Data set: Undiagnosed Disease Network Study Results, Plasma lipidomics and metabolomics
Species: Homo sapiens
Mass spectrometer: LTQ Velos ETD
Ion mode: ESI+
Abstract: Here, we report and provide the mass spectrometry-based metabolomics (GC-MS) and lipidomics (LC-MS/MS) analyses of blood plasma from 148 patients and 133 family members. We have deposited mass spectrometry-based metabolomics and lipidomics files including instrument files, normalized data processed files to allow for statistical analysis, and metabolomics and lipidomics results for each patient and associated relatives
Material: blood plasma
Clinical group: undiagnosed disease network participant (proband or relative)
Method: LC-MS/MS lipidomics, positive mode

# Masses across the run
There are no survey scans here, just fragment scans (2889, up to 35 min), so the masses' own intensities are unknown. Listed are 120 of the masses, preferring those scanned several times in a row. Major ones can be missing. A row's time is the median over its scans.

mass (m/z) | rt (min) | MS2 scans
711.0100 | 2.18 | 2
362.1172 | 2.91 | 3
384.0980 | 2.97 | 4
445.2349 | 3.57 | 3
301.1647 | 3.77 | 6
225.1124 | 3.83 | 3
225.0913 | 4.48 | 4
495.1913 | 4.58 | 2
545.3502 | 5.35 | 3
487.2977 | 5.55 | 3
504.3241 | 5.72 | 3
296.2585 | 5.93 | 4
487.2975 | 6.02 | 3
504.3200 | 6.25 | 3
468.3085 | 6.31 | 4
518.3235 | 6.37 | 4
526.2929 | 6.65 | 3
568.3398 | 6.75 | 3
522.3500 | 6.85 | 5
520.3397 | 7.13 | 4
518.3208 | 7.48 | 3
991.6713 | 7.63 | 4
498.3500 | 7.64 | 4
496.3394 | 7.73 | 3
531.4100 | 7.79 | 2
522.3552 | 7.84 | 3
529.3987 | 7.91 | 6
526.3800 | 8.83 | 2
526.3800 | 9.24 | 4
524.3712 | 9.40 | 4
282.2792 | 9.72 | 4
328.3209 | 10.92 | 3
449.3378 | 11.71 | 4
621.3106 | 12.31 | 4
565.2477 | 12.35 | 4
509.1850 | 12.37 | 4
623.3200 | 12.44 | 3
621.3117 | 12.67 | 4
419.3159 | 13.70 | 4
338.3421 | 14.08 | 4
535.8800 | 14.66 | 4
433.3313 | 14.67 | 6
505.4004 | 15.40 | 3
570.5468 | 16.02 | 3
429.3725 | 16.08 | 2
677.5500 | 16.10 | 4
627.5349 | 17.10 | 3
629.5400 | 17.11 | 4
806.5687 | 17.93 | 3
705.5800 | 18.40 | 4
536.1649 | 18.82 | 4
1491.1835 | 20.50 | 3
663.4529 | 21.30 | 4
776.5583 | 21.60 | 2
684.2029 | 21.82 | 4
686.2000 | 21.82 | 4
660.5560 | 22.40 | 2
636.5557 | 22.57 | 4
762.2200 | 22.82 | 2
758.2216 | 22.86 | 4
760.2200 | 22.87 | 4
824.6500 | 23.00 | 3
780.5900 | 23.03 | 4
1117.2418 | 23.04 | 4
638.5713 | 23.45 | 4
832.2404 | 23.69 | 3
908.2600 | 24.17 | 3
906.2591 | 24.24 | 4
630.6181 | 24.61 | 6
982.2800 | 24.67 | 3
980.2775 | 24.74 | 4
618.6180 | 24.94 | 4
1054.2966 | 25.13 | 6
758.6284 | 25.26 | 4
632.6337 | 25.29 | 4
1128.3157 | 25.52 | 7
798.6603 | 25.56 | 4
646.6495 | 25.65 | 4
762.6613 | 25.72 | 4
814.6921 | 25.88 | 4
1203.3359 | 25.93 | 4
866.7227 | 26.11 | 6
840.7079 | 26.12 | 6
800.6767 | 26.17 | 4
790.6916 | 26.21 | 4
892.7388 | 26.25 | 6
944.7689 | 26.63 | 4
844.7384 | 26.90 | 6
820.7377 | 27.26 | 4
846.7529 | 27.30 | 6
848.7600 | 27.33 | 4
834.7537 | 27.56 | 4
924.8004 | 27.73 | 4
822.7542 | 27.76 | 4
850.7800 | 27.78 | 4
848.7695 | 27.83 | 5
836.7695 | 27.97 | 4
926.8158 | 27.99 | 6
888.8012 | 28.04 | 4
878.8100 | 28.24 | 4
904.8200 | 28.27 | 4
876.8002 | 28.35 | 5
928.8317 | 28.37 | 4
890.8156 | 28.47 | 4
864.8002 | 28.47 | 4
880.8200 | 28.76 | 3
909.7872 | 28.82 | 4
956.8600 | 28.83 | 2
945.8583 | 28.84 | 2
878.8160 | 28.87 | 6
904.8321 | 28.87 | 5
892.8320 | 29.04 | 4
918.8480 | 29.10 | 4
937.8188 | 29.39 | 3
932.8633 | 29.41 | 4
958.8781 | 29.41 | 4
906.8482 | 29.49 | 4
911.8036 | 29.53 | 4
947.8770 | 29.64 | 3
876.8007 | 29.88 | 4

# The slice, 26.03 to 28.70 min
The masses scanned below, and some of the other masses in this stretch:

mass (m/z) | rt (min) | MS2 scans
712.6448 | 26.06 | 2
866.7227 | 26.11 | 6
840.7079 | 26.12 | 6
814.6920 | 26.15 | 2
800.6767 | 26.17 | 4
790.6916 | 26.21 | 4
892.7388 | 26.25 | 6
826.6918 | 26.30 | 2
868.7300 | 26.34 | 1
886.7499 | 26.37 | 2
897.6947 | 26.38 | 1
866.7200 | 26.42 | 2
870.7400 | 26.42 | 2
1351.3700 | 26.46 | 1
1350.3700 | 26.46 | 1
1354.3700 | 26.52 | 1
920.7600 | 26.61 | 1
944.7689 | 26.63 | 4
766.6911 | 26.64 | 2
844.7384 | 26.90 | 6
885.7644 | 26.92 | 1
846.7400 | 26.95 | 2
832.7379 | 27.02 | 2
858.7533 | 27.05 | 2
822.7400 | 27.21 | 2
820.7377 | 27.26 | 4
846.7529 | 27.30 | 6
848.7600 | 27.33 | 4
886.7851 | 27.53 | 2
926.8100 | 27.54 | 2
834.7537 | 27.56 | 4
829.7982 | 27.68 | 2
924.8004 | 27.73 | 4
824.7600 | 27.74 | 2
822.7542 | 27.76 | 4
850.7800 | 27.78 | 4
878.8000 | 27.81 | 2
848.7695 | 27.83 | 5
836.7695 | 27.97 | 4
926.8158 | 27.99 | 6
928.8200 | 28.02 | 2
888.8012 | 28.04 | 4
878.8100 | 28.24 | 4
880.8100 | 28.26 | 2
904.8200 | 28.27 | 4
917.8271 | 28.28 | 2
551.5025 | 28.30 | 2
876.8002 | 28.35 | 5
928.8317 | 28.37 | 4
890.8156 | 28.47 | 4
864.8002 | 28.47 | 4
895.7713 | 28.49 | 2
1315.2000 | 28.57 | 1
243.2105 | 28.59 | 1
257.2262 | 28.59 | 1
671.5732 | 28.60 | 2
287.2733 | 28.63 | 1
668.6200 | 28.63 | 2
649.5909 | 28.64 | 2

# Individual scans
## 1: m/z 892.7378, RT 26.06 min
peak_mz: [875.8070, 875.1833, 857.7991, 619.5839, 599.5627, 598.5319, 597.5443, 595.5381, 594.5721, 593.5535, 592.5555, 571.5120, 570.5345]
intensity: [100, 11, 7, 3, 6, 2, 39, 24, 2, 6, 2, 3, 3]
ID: Best ion formula, uncertain: C57H98NO6+. Much of the strong signal is not assigned to this ion.

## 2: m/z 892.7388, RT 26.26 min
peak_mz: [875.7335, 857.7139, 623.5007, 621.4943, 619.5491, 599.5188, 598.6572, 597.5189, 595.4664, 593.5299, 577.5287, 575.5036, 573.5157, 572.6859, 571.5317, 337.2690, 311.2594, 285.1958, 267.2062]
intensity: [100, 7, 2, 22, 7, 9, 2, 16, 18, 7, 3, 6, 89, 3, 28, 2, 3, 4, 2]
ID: Best ion formula, uncertain: C57H98NO6+. Confidence 0.82.
Peaks: 571.5317 C35H71O5+ | 575.5036 C37H67O4+ | 593.5299 C41H69O2+ | 599.5188 C43H67O+ | 621.4943 C37H67NO6+• | 875.7335 C57H97NO5+•

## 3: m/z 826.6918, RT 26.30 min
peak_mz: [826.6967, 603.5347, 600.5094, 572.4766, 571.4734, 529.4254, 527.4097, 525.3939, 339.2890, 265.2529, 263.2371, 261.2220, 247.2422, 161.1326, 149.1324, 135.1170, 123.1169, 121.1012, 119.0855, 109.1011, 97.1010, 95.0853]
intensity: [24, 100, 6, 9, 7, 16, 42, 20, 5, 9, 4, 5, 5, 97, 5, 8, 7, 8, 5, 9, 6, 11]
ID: Best ion formula, uncertain: C52H92NO6+.
Peaks: 95.0853 C7H11+ | 97.1010 C7H13+ | 109.1011 C8H13+ | 119.0855 C9H11+ | 121.1012 C9H13+ | 123.1169 C9H15+ | 135.1170 C10H15+ | 149.1324 C11H17+ | 161.1326 C12H17+ | 247.2422 C18H31+ | 261.2220 C18H29O+ | 263.2371 C18H31O+ | 265.2529 C18H33O+ | 339.2890 C21H39O3+ | 525.3939 C34H53O4+ | 527.4097 C34H55O4+ | 529.4254 C34H57O4+ | 571.4734 C37H63O4+ | 603.5347 C39H71O4+ | 826.6967 C52H92NO6+ precursor

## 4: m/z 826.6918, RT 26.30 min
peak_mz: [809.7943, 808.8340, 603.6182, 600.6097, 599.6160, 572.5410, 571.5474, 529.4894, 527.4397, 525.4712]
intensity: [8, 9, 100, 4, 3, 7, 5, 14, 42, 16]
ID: Best ion formula, uncertain: C50H93NNaO6+. Another ion of the same compound would help confirm this.

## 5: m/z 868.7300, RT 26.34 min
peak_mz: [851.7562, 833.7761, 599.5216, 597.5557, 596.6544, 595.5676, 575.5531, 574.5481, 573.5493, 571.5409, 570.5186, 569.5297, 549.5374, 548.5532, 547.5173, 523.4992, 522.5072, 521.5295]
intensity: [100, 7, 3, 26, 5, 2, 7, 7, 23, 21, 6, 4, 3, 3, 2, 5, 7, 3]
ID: Best ion formula, uncertain: C55H96NO6+. The selected precursor is its M+2 isotope peak.

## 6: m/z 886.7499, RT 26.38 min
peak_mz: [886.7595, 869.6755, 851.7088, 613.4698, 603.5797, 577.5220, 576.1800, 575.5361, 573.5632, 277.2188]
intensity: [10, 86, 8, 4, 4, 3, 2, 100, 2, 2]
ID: Best ion formula, uncertain: C55H100NO7+. This scan alone may not settle the call.

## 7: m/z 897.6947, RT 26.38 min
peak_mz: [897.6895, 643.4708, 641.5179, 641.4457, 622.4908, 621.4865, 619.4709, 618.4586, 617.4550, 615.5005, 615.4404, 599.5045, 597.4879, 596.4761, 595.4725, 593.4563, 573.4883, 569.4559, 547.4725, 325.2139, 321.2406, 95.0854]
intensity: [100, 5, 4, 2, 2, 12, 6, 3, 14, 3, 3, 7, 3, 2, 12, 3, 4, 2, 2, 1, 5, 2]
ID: Best ion formula, uncertain: C57H94NaO6+.
Peaks: 95.0854 C7H11+ | 321.2406 C18H34NaO3+ | 325.2139 C20H30NaO2+ | 547.4725 C35H63O4+ | 573.4883 C37H65O4+ | 595.4725 C39H63O4+ | 599.5045 C39H67O4+ | 615.5005 C39H67O5+ | 897.6895 C57H94NaO6+ precursor

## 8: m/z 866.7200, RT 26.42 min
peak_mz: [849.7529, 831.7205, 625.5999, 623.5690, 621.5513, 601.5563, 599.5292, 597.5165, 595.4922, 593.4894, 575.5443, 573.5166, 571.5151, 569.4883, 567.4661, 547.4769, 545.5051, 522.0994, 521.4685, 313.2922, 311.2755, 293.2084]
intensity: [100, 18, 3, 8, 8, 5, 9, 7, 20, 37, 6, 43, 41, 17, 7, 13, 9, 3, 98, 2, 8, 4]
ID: Composition C55H96NO6+; not identified further. This scan alone may not settle the call.

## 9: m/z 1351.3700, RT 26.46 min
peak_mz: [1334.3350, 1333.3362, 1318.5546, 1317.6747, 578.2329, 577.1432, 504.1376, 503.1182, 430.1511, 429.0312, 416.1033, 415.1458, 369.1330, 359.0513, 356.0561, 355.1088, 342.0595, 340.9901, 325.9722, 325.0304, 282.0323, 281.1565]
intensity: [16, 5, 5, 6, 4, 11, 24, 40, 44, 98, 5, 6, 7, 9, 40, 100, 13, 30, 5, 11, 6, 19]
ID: Reads as siloxane background ion. This scan alone may not settle the call. Confidence 0.93.

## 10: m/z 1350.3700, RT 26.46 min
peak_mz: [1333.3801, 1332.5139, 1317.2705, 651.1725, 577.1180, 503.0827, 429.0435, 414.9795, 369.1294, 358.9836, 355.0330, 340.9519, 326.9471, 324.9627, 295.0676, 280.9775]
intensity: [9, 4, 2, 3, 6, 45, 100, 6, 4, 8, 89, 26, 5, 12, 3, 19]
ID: Reads as siloxane background ion. This scan alone may not settle the call. Confidence 0.93.

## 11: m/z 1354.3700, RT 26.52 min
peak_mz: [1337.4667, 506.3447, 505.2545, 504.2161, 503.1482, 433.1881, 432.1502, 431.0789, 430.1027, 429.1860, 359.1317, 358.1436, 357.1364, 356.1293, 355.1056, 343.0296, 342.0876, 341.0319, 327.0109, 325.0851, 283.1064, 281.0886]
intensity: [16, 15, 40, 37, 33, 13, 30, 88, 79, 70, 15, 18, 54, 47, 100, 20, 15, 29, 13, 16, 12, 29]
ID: Reads as siloxane background ion. This scan alone may not settle the call. Confidence 0.93.

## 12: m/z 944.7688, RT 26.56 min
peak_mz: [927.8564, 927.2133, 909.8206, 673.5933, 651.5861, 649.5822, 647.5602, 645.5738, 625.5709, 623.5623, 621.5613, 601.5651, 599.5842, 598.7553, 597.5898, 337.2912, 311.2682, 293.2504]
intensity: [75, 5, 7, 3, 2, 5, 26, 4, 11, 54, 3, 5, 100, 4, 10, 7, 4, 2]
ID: Best ion formula, uncertain: C61H102NO6+. Confidence 0.85. Class: Glycerolipids.
Peaks: 623.5623 C39H75O5+ | 625.5709 C46H73+ | 647.5602 C41H75O5+

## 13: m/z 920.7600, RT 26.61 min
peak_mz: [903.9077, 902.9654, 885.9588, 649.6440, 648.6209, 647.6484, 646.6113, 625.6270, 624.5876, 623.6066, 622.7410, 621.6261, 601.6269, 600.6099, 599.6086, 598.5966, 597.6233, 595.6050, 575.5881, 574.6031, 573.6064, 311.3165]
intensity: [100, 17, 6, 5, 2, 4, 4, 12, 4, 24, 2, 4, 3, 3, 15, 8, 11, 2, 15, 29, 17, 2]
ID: Best ion formula, uncertain: C59H100NO6+. The selected precursor is its M+2 isotope peak.

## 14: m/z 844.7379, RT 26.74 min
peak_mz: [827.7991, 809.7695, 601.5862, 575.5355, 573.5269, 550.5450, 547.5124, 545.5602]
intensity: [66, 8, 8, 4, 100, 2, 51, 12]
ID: Best ion formula, uncertain: C53H98NO6+.

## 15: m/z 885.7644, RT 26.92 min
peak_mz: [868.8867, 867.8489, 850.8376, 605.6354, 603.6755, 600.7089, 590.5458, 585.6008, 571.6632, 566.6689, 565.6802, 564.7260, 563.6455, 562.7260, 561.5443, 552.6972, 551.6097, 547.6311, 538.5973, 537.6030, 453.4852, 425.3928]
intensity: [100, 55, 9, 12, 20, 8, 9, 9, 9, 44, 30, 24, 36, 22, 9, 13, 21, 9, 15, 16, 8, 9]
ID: Best ion formula, uncertain: C55H101N2O6+. Another ion of the same compound would help confirm this.

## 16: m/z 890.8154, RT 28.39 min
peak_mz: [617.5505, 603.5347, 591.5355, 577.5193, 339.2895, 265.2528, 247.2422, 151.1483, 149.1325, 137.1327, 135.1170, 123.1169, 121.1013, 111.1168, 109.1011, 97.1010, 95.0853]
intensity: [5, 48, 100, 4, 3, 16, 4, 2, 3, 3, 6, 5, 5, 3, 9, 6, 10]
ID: Lipid: TG 53:2 (C56H104O6, [M+NH4]+).
Peaks: 95.0853 C7H11+ | 97.1010 C7H13+ | 109.1011 C8H13+ | 121.1013 C9H13+ | 123.1169 C9H15+ | 135.1170 C10H15+ | 247.2422 C18H31+ | 265.2528 C18H33O+ | 577.5193 C37H69O4+ | 591.5355 C38H71O4+ | 603.5347 C39H71O4+ | 617.5505 C40H73O4+

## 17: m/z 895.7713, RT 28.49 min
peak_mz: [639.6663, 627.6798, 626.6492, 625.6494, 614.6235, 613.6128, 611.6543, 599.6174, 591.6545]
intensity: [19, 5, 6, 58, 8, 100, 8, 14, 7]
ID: Elutes with scan 16, and the two masses fit one molecule, C56H104O6, as [M+NH4]+ there and [M+Na]+ here. So this ion is probably C56H104NaO6+.
Peaks: 613.6128 C39H81O4+ | 625.6494 C41H85O3+ | 639.6663 C42H87O3+

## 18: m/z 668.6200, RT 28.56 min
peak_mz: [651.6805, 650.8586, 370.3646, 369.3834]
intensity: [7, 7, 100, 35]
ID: Best ion formula, uncertain: C41H82NO5+. This scan alone may not settle the call.

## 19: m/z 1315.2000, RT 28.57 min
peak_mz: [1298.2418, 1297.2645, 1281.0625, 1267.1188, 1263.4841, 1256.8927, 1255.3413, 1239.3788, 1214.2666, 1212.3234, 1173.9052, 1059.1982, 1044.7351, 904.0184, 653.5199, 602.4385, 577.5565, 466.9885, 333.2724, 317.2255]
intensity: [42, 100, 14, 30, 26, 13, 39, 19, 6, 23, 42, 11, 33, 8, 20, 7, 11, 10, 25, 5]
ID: Composition C90H156NO4+; not identified further. Another ion of the same compound would help confirm this. Much of the strong signal is not assigned to this ion.

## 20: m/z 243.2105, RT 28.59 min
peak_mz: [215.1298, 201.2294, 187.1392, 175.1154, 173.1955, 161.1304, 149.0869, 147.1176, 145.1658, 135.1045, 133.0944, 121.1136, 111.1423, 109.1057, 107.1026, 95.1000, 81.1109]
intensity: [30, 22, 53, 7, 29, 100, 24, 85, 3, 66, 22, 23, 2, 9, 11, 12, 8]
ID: Composition C18H27+; not identified further. This scan alone may not settle the call. Much of the strong signal is not assigned to this ion.

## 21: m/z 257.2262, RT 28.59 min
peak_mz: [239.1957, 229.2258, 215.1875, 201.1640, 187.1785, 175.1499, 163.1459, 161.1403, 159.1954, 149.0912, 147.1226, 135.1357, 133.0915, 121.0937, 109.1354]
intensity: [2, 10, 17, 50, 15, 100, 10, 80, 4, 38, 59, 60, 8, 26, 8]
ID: Losses from the precursor: C4H8 to 201.1640. No confident formula. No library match.

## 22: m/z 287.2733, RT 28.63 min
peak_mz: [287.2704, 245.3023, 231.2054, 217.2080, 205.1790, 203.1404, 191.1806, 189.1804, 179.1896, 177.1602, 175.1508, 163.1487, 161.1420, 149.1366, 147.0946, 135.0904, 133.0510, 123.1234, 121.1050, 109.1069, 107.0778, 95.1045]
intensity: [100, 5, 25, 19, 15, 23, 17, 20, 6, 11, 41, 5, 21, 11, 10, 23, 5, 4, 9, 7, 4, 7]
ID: Fragments with one fitting formula: 163.1487 C12H19+. No confident formula. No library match.

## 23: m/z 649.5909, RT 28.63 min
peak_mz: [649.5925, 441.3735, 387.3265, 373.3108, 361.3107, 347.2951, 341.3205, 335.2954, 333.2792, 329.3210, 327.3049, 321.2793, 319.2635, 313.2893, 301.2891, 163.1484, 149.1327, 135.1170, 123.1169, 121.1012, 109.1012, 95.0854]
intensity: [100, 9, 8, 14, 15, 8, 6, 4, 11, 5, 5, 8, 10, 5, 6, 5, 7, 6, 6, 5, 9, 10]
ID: Best ion formula, uncertain: C45H77O2+. Confidence 0.77.
Peaks: 95.0854 C7H11+ | 109.1012 C8H13+ | 121.1012 C9H13+ | 123.1169 C9H15+ | 135.1170 C10H15+ | 149.1327 C11H17+ | 163.1484 C12H19+ | 301.2891 C22H37+ | 313.2893 C23H37+ | 319.2635 C21H35O2+ | 321.2793 C21H37O2+ | 327.3049 C24H39+ | 329.3210 C24H41+ | 333.2792 C22H37O2+ | 335.2954 C22H39O2+ | 341.3205 C25H41+ | 347.2951 C23H39O2+ | 361.3107 C24H41O2+ | 373.3108 C25H41O2+ | 387.3265 C26H43O2+ | 441.3735 C30H49O2+ | 649.5925 C45H77O2+ precursor

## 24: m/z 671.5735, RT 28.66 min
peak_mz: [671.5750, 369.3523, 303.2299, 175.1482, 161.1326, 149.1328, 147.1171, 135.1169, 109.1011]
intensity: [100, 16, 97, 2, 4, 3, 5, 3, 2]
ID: Level 3: C45H76O2 | [M+Na]+ | CE 18:2 or isomer. The chain is known only by its carbons and double bonds. Class: cholesteryl ester.
Peaks: 161.1326 C12H17+ | 303.2299 C18H32NaO2+ | 369.3523 C27H45+ | 671.5750 C45H76NaO2+ precursor

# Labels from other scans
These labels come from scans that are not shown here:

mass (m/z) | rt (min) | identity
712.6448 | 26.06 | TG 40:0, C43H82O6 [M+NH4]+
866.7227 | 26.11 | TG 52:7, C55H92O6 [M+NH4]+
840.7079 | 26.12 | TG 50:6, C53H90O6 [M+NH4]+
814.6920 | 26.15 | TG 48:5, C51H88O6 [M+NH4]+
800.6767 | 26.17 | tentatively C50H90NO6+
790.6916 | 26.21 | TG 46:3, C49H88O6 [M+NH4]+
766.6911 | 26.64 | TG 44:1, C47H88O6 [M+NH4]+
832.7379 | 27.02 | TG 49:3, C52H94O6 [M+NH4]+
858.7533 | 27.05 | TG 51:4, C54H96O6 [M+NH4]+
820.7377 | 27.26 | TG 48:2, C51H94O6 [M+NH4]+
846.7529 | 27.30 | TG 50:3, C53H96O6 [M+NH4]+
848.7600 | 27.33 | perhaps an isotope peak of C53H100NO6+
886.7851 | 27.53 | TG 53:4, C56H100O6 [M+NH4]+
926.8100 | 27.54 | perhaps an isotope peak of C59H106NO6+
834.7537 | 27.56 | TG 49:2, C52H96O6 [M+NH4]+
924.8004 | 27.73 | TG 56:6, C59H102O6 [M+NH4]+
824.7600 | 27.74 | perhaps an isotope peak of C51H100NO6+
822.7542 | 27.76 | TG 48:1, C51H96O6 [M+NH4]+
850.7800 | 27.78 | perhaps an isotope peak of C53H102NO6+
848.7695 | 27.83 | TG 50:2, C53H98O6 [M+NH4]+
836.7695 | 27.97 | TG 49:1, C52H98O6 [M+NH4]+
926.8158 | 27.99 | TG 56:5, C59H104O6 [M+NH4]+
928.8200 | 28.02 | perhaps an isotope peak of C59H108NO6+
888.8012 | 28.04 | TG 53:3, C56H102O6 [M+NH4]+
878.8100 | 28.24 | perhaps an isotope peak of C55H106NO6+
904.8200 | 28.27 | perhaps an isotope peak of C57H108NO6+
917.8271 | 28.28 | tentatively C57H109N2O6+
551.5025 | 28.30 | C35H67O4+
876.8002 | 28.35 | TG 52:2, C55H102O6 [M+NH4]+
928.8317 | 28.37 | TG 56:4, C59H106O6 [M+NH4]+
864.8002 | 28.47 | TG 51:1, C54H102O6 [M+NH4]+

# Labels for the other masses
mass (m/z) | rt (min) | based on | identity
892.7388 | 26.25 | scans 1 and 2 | tentatively C57H98NO6+ (the spectrum may be mixed)
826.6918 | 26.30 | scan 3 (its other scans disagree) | tentatively C52H92NO6+
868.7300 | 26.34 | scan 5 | perhaps an isotope peak of C55H96NO6+
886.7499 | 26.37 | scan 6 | tentatively C55H100NO7+
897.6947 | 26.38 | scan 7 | tentatively C57H94NaO6+
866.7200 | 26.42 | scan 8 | probably C55H96NO6+
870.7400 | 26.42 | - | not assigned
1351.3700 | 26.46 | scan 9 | probably a siloxane background ion
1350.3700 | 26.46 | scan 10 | probably a siloxane background ion
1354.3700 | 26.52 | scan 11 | probably a siloxane background ion
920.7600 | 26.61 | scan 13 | perhaps an isotope peak of C59H100NO6+
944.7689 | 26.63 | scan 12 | tentatively C61H102NO6+
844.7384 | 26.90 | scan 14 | tentatively C53H98NO6+
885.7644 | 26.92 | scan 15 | tentatively C55H101N2O6+
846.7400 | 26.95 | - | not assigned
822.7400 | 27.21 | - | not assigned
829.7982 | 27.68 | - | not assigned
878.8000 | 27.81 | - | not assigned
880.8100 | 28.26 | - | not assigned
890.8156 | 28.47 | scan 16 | TG 53:2, C56H104O6 [M+NH4]+
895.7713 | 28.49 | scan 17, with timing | probably [M+Na]+ of the molecule that gives 890.8156 (TG 53:2)
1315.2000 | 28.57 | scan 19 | probably C90H156NO4+ (the spectrum may be mixed)
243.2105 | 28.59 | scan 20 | probably C18H27+ (the spectrum may be mixed)
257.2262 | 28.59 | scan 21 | not assigned
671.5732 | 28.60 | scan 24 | tentatively CE 18:2 or an isomer, C45H76O2 [M+Na]+
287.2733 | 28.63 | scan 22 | not assigned
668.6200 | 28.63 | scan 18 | tentatively C41H82NO5+
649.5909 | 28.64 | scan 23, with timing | probably [M+H]+ of the molecule that gives 671.5732 (tentatively CE 18:2 or an isomer)

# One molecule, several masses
- At 28.47 min, 2 masses probably come from one molecule, TG 53:2 (C56H104O6): 890.8156 [M+NH4]+ and 895.7713 [M+Na]+.
- At 28.60 min, 2 masses probably come from one molecule, tentatively CE 18:2 or an isomer (C45H76O2): 671.5732 [M+Na]+ and 649.5909 [M+H]+.